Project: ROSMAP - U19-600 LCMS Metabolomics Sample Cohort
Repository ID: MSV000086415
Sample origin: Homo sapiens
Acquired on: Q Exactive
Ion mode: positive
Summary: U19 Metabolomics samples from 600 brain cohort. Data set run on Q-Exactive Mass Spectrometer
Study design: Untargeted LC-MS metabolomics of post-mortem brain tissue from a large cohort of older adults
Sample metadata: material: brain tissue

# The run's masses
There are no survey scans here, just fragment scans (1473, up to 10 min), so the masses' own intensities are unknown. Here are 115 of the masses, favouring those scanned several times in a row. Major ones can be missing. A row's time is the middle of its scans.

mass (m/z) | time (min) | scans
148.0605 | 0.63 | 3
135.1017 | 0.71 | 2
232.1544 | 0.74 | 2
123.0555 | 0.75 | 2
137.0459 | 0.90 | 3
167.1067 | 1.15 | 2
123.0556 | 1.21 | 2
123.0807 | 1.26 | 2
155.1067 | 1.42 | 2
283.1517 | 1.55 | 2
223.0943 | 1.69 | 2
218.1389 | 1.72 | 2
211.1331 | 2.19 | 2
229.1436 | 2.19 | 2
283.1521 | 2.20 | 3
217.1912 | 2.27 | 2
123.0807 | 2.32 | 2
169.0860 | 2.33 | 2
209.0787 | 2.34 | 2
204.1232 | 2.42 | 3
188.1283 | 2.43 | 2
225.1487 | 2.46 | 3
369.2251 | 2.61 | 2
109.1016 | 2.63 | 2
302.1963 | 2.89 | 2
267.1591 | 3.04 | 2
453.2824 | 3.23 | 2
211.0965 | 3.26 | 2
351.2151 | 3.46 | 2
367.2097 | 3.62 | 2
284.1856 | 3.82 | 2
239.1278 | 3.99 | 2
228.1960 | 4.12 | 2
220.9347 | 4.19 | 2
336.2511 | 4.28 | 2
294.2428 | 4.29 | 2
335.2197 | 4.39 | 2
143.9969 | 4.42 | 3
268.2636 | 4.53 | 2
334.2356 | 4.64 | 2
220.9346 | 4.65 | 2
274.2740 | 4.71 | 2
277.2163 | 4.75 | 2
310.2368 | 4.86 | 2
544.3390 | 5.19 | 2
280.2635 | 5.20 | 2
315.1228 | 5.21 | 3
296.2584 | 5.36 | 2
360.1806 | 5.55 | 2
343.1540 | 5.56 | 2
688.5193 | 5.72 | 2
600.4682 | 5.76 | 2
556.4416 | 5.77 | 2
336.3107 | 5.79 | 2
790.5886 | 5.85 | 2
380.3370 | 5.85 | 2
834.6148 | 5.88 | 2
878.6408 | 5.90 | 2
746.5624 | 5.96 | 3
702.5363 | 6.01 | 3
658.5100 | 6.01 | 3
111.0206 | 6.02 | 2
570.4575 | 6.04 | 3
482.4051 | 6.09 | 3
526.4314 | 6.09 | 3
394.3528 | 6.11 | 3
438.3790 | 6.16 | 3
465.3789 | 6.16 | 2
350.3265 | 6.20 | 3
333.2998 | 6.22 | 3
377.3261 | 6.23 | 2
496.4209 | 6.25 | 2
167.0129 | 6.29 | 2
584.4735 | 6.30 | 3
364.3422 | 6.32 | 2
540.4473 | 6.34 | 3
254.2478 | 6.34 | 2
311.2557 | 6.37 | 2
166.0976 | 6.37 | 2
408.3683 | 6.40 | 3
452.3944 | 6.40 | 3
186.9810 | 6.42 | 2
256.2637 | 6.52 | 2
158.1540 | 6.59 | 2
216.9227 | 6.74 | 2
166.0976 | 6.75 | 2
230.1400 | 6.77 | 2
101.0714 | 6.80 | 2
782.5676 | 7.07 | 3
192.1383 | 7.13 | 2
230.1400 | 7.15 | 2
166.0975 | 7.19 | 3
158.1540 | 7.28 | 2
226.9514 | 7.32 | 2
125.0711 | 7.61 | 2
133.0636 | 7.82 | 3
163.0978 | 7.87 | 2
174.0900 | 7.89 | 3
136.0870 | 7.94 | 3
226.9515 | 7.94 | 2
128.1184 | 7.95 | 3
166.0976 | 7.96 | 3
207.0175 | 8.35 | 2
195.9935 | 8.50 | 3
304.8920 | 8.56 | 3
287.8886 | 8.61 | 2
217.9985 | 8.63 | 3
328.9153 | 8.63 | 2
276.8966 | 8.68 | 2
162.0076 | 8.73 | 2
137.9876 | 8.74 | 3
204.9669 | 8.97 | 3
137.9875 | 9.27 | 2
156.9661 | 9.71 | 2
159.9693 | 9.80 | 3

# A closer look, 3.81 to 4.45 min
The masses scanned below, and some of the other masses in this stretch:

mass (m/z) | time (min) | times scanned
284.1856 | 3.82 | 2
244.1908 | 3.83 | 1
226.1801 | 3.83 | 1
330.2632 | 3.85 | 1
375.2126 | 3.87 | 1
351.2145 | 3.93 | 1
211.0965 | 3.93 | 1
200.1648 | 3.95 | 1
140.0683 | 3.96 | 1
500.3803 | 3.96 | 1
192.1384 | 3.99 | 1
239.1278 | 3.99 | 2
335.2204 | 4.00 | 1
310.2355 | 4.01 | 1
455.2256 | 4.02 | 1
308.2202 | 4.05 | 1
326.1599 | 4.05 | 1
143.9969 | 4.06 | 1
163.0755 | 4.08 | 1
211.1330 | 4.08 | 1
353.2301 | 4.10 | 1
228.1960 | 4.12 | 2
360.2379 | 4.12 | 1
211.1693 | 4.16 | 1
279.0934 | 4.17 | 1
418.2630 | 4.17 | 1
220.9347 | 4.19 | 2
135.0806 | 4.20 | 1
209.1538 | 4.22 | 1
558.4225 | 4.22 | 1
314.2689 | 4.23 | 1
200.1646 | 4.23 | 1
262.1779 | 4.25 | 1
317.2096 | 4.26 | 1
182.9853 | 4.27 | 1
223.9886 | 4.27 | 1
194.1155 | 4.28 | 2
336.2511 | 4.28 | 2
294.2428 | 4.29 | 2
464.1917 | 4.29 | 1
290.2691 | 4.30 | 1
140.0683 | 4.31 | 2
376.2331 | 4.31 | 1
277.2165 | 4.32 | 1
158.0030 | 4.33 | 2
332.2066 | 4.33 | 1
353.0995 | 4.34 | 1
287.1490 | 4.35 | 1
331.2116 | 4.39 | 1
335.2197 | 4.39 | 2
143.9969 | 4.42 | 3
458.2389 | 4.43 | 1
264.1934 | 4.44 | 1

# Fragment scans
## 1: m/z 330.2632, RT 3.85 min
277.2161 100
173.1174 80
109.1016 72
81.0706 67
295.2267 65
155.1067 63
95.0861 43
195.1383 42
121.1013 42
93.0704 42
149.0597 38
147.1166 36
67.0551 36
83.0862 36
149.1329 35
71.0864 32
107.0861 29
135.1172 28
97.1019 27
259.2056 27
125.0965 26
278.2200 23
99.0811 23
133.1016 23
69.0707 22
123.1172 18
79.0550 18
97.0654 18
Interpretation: Likely formula C18H32O4 ([M+NH4]+, ion C18H36NO4+). Estimated probability 0.96.
Assigned peaks: 67.0551 = C5H7+; 69.0707 = C5H9+; 71.0864 = C5H11+; 79.0550 = C6H7+; 81.0706 = C6H9+; 83.0862 = C6H11+; 93.0704 = C7H9+; 95.0861 = C7H11+; 97.0654 = C6H9O+; 97.1019 = C7H13+; 99.0811 = C6H11O+; 107.0861 = C8H11+; 109.1016 = C8H13+; 121.1013 = C9H13+; 123.1172 = C9H15+; 125.0965 = C8H13O+; 133.1016 = C10H13+; 135.1172 = C10H15+; 147.1166 = C11H15+; 149.0597 = C9H9O2+; 149.1329 = C11H17+; 155.1067 = C9H15O2+; 173.1174 = C9H17O3+; 259.2056 = C18H27O+

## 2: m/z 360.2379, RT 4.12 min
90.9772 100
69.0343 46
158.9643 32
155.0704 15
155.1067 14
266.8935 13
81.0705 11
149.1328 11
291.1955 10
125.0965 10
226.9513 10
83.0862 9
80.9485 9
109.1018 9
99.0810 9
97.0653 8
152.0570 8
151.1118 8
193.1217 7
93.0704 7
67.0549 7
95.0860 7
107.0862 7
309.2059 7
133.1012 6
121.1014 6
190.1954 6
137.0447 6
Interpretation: Tentative composition C18H34NO6+. This ion alone may not settle the call. Much of the strong signal is not assigned to this ion.

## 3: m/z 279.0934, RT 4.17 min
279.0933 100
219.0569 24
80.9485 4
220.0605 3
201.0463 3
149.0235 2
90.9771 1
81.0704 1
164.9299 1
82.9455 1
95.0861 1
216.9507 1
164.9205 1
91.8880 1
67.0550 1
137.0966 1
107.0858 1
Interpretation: Tentative composition C18H16OP+.

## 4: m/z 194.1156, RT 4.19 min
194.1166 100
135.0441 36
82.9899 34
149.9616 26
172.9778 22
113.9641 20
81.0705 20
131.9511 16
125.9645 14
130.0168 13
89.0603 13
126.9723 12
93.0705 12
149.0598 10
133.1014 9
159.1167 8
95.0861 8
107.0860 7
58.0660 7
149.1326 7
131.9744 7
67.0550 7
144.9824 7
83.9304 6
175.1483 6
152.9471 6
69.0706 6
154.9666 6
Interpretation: Reads as inorganic or metal-containing ion. A better scan would help confirm this. Estimated probability 0.78.

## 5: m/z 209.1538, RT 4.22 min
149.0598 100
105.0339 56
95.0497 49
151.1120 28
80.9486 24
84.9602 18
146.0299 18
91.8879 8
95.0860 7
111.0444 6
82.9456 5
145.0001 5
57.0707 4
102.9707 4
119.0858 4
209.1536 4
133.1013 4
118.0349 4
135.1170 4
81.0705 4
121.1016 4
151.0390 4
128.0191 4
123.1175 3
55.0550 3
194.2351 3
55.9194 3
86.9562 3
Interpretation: Tentative composition C13H21O2+. Much of the strong signal is not assigned to this ion.

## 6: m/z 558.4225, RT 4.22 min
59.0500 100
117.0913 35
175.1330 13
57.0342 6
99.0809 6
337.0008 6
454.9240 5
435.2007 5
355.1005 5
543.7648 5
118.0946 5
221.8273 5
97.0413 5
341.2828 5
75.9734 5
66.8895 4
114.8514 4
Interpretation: Tentatively PPG (9), CC(O)COC(C)COC(C)COC(C)COC(C)COC(C)COC(C)COC(C)COC(C)CO (C27H56O10, [M+NH4]+). A better scan would help confirm this. Estimated probability 0.66.
Assigned peaks: 57.0342 = C3H5O+; 59.0500 = C3H7O+; 99.0809 = C6H11O+; 117.0913 = C6H13O2+; 175.1330 = C9H19O3+
Chance of each structure for C27H56O10 [M+NH4]+: PPG (9), CC(O)COC(C)COC(C)COC(C)COC(C)COC(C)COC(C)COC(C)COC(C)CO (0.66); none of these (0.34)

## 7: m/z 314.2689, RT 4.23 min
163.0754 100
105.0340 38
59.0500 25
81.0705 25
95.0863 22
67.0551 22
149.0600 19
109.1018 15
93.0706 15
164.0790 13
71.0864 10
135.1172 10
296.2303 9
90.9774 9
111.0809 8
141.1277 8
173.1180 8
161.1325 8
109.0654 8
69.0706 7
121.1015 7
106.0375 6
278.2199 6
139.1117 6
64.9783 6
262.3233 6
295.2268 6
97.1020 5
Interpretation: Ion formula C18H36NO3+; adduct and structure open. Estimated probability 0.96.
Assigned peaks: 59.0500 = C3H7O+; 67.0551 = C5H7+; 69.0706 = C5H9+; 71.0864 = C5H11+; 81.0705 = C6H9+; 93.0706 = C7H9+; 95.0863 = C7H11+; 97.1020 = C7H13+; 105.0340 = C7H5O+; 109.0654 = C7H9O+; 109.1018 = C8H13+; 111.0809 = C7H11O+; 121.1015 = C9H13+; 135.1172 = C10H15+; 139.1117 = C9H15O+; 141.1277 = C9H17O+; 161.1325 = C12H17+; 173.1180 = C9H17O3+

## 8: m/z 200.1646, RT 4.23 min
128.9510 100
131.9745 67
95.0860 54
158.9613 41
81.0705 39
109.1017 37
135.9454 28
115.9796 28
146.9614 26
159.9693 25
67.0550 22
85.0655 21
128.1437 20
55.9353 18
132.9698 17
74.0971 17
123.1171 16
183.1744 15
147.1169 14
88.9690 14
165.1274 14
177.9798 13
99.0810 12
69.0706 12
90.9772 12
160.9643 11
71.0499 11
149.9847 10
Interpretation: Tentative composition C11H22NO2+. A better scan would help confirm this. Much of the strong signal is not assigned to this ion.

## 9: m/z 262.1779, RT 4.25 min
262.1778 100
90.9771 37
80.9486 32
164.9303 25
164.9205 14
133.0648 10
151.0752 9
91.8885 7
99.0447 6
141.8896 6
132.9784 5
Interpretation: Ion formula C14H25NNaO2+; adduct and structure open. This ion alone may not settle the call.

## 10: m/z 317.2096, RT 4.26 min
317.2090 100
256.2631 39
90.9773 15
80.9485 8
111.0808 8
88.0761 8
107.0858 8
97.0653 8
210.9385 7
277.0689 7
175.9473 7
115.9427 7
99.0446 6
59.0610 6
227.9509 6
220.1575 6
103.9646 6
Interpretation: Ion formula C18H30NaO3+; adduct and structure open. This ion alone may not settle the call.

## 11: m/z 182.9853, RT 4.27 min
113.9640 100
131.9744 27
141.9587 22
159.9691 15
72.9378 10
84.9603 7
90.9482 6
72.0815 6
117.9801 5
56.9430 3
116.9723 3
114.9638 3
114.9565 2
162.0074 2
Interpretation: Reads as inorganic or metal-containing ion. Estimated probability 0.80.

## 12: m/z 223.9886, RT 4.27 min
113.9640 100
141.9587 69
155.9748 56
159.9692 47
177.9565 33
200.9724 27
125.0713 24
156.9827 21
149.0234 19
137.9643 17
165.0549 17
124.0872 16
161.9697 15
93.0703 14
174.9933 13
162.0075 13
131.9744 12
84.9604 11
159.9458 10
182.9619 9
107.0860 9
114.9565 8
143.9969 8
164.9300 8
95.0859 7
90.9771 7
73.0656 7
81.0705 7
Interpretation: Reads as inorganic or metal-containing ion. Estimated probability 0.80.

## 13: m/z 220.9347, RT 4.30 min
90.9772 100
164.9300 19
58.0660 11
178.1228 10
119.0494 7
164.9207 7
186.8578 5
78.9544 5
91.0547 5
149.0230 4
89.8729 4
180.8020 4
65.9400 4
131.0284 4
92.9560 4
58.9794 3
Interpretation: Reads as inorganic or metal-containing ion. Estimated probability 0.80.

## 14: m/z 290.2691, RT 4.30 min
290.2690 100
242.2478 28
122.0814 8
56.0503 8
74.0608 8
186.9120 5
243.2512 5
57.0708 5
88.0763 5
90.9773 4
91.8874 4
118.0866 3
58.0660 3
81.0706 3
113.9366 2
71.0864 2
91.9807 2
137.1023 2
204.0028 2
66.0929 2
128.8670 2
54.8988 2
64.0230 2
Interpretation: Likely formula C16H35NO3 ([M+H]+, ion C16H36NO3+). Estimated probability 0.87.
Assigned peaks: 56.0503 = C3H6N+; 57.0708 = C4H9+; 58.0660 = C3H8N+; 71.0864 = C5H11+; 74.0608 = C3H8NO+; 81.0706 = C6H9+; 88.0763 = C4H10NO+; 118.0866 = C5H12NO2+; 122.0814 = C4H12NO3+; 242.2478 = C15H32NO+ (CH4O2 lost); 290.2690 = precursor
Chance of each structure for C16H35NO3 [M+H]+: N,N-bis(2-hydroxyethyl)dodecan-1-amine oxide, CCCCCCCCCCCC[N+]([O-])(CCO)CCO (0.49); none of these (0.51)

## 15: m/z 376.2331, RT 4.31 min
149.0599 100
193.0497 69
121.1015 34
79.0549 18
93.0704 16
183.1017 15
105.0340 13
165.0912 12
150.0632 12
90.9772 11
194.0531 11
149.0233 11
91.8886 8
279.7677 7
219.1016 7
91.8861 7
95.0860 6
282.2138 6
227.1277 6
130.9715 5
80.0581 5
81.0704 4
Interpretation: Tentative composition C18H34NO7+. The call may need more than this one scan. Estimated probability 0.78.
Assigned peaks: 79.0549 = C6H7+; 81.0704 = C6H9+; 93.0704 = C7H9+; 95.0860 = C7H11+; 105.0340 = C7H5O+; 121.1015 = C9H13+; 149.0233 = C8H5O3+; 149.0599 = C9H9O2+; 165.0912 = C10H13O2+; 183.1017 = C10H15O3+; 193.0497 = C10H9O4+; 227.1277 = C12H19O4+

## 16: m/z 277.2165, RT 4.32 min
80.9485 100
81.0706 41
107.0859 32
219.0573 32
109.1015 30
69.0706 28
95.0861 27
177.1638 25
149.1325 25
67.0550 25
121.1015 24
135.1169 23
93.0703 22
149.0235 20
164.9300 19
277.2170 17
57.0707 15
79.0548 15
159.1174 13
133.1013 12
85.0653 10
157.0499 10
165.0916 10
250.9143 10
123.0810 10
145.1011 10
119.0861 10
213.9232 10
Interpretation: Ion formula C18H29O2+; adduct and structure open. Estimated probability 1.00.
Assigned peaks: 57.0707 = C4H9+; 67.0550 = C5H7+; 69.0706 = C5H9+; 79.0548 = C6H7+; 81.0706 = C6H9+; 85.0653 = C5H9O+; 93.0703 = C7H9+; 95.0861 = C7H11+; 107.0859 = C8H11+; 109.1015 = C8H13+; 119.0861 = C9H11+; 121.1015 = C9H13+; 123.0810 = C8H11O+; 133.1013 = C10H13+; 135.1169 = C10H15+; 145.1011 = C11H13+; 149.1325 = C11H17+; 159.1174 = C12H15+; 165.0916 = C10H13O2+; 177.1638 = C13H21+; 277.2170 = precursor

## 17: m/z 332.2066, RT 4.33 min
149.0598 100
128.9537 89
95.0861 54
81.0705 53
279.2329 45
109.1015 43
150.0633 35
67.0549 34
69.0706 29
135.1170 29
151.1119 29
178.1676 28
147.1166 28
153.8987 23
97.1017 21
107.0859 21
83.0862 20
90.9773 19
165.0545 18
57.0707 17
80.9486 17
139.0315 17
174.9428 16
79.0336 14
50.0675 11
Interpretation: By mass alone: 151.1119 C10H15O+, 135.1170 C10H15+, 109.1015 C8H13+, 107.0859 C8H11+, 97.1017 C7H13+, 95.0861 C7H11+, 83.0862 C6H11+, 81.0705 C6H9+.

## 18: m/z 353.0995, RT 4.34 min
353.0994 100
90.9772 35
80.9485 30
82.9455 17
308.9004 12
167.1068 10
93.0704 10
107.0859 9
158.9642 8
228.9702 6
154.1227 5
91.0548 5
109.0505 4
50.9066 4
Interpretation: Tentative composition C18H18NaO6+. This ion alone may not settle the call.

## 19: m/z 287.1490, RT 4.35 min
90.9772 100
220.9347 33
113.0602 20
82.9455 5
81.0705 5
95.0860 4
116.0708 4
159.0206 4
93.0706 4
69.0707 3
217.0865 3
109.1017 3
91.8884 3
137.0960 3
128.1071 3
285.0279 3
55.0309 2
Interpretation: Tentative composition C14H23O6+. A better scan would help confirm this. Much of the strong signal is not assigned to this ion.

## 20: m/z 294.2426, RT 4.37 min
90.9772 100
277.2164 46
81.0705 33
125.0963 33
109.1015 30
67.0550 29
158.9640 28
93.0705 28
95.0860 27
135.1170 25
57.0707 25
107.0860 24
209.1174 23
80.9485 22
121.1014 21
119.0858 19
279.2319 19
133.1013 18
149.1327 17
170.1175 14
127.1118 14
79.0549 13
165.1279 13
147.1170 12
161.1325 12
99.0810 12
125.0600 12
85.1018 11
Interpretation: Tentative composition C18H32NO2+. Estimated probability 0.85.
Assigned peaks: 57.0707 = C4H9+; 67.0550 = C5H7+; 79.0549 = C6H7+; 81.0705 = C6H9+; 85.1018 = C6H13+; 93.0705 = C7H9+; 95.0860 = C7H11+; 99.0810 = C6H11O+; 107.0860 = C8H11+; 109.1015 = C8H13+; 119.0858 = C9H11+; 121.1014 = C9H13+; 125.0600 = C7H9O2+; 125.0963 = C8H13O+; 127.1118 = C8H15O+; 133.1013 = C10H13+; 135.1170 = C10H15+; 147.1170 = C11H15+; 149.1327 = C11H17+; 161.1325 = C12H17+; 165.1279 = C11H17O+; 170.1175 = C9H16NO2+; 277.2164 = C18H29O2+ (NH3 lost)

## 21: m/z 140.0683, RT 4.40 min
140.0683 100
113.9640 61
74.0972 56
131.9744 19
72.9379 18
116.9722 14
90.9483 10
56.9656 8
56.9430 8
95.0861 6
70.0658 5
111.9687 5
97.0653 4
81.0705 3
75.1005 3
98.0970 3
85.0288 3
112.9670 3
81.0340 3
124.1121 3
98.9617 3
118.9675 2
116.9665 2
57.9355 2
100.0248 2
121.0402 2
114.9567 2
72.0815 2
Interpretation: By mass alone: 70.0658 C4H8N+.

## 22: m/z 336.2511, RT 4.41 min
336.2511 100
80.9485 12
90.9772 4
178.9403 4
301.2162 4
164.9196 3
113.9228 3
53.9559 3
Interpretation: Ion formula C18H35NNaO3+; adduct and structure open. A better scan would help confirm this.

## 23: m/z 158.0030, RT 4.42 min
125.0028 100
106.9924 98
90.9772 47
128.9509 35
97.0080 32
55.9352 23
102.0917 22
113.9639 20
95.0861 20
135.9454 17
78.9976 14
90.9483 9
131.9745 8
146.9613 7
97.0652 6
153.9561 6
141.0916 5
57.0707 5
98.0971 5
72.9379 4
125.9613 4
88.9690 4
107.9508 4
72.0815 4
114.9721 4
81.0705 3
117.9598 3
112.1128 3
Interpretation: Unassigned.

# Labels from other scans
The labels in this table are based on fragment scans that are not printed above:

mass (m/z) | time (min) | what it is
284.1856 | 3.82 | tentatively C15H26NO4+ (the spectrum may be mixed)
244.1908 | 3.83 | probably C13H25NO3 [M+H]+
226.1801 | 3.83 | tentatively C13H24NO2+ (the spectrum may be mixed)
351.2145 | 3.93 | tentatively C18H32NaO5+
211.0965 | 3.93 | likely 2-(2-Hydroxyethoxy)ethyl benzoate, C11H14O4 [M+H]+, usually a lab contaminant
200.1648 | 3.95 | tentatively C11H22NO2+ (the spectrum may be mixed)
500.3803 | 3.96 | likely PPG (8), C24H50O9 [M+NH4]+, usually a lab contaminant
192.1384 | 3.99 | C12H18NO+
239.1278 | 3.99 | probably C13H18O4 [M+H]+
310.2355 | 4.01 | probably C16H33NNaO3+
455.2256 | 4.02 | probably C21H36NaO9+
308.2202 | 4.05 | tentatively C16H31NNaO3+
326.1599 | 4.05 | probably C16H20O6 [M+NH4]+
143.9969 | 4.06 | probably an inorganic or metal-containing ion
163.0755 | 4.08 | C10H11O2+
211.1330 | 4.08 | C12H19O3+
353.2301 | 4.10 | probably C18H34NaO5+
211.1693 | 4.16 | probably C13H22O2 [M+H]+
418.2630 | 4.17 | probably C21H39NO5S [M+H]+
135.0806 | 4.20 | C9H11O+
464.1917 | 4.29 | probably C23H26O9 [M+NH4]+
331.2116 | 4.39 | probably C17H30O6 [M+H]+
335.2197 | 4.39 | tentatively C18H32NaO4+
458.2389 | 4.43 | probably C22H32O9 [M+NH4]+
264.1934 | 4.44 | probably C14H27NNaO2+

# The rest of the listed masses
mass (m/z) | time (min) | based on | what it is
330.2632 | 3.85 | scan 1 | probably C18H32O4 [M+NH4]+
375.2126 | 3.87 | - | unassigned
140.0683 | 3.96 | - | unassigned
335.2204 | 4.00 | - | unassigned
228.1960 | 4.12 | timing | probably [M+NH4]+ of the molecule that gives 211.1693 (C13H22O2)
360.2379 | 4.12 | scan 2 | tentatively C18H34NO6+ (the spectrum may be mixed)
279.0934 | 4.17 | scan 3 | tentatively C18H16OP+
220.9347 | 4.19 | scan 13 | probably an inorganic or metal-containing ion
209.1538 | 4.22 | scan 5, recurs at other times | tentatively C13H21O2+ (the spectrum may be mixed) (perhaps background, or a peak's tail)
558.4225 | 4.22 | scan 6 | tentatively PPG (9), C27H56O10 [M+NH4]+, usually a lab contaminant
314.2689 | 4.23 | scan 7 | C18H36NO3+
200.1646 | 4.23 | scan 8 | tentatively C11H22NO2+ (the spectrum may be mixed)
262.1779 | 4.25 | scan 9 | probably C14H25NNaO2+
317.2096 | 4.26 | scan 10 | probably C18H30NaO3+
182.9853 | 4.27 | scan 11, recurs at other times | probably an inorganic or metal-containing ion (perhaps background, or a peak's tail)
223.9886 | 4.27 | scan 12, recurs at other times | probably an inorganic or metal-containing ion (perhaps background, or a peak's tail)
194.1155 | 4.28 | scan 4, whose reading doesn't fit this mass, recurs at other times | unassigned (perhaps background, or a peak's tail)
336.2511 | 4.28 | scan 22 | probably C18H35NNaO3+
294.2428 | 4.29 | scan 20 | tentatively C18H32NO2+
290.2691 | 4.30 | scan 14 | probably C16H35NO3 [M+H]+
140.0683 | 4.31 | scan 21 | unassigned
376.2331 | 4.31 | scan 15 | tentatively C18H34NO7+
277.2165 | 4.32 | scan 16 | C18H29O2+
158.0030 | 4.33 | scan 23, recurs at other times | unassigned (perhaps background, or a peak's tail)
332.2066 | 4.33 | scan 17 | unassigned
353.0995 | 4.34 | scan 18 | tentatively C18H18NaO6+
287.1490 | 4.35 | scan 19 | tentatively C14H23O6+ (the spectrum may be mixed)
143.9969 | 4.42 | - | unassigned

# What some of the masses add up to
- At 4.16 min, 2 masses probably come from one molecule, C13H22O2: 211.1693 [M+H]+ and 228.1960 [M+NH4]+.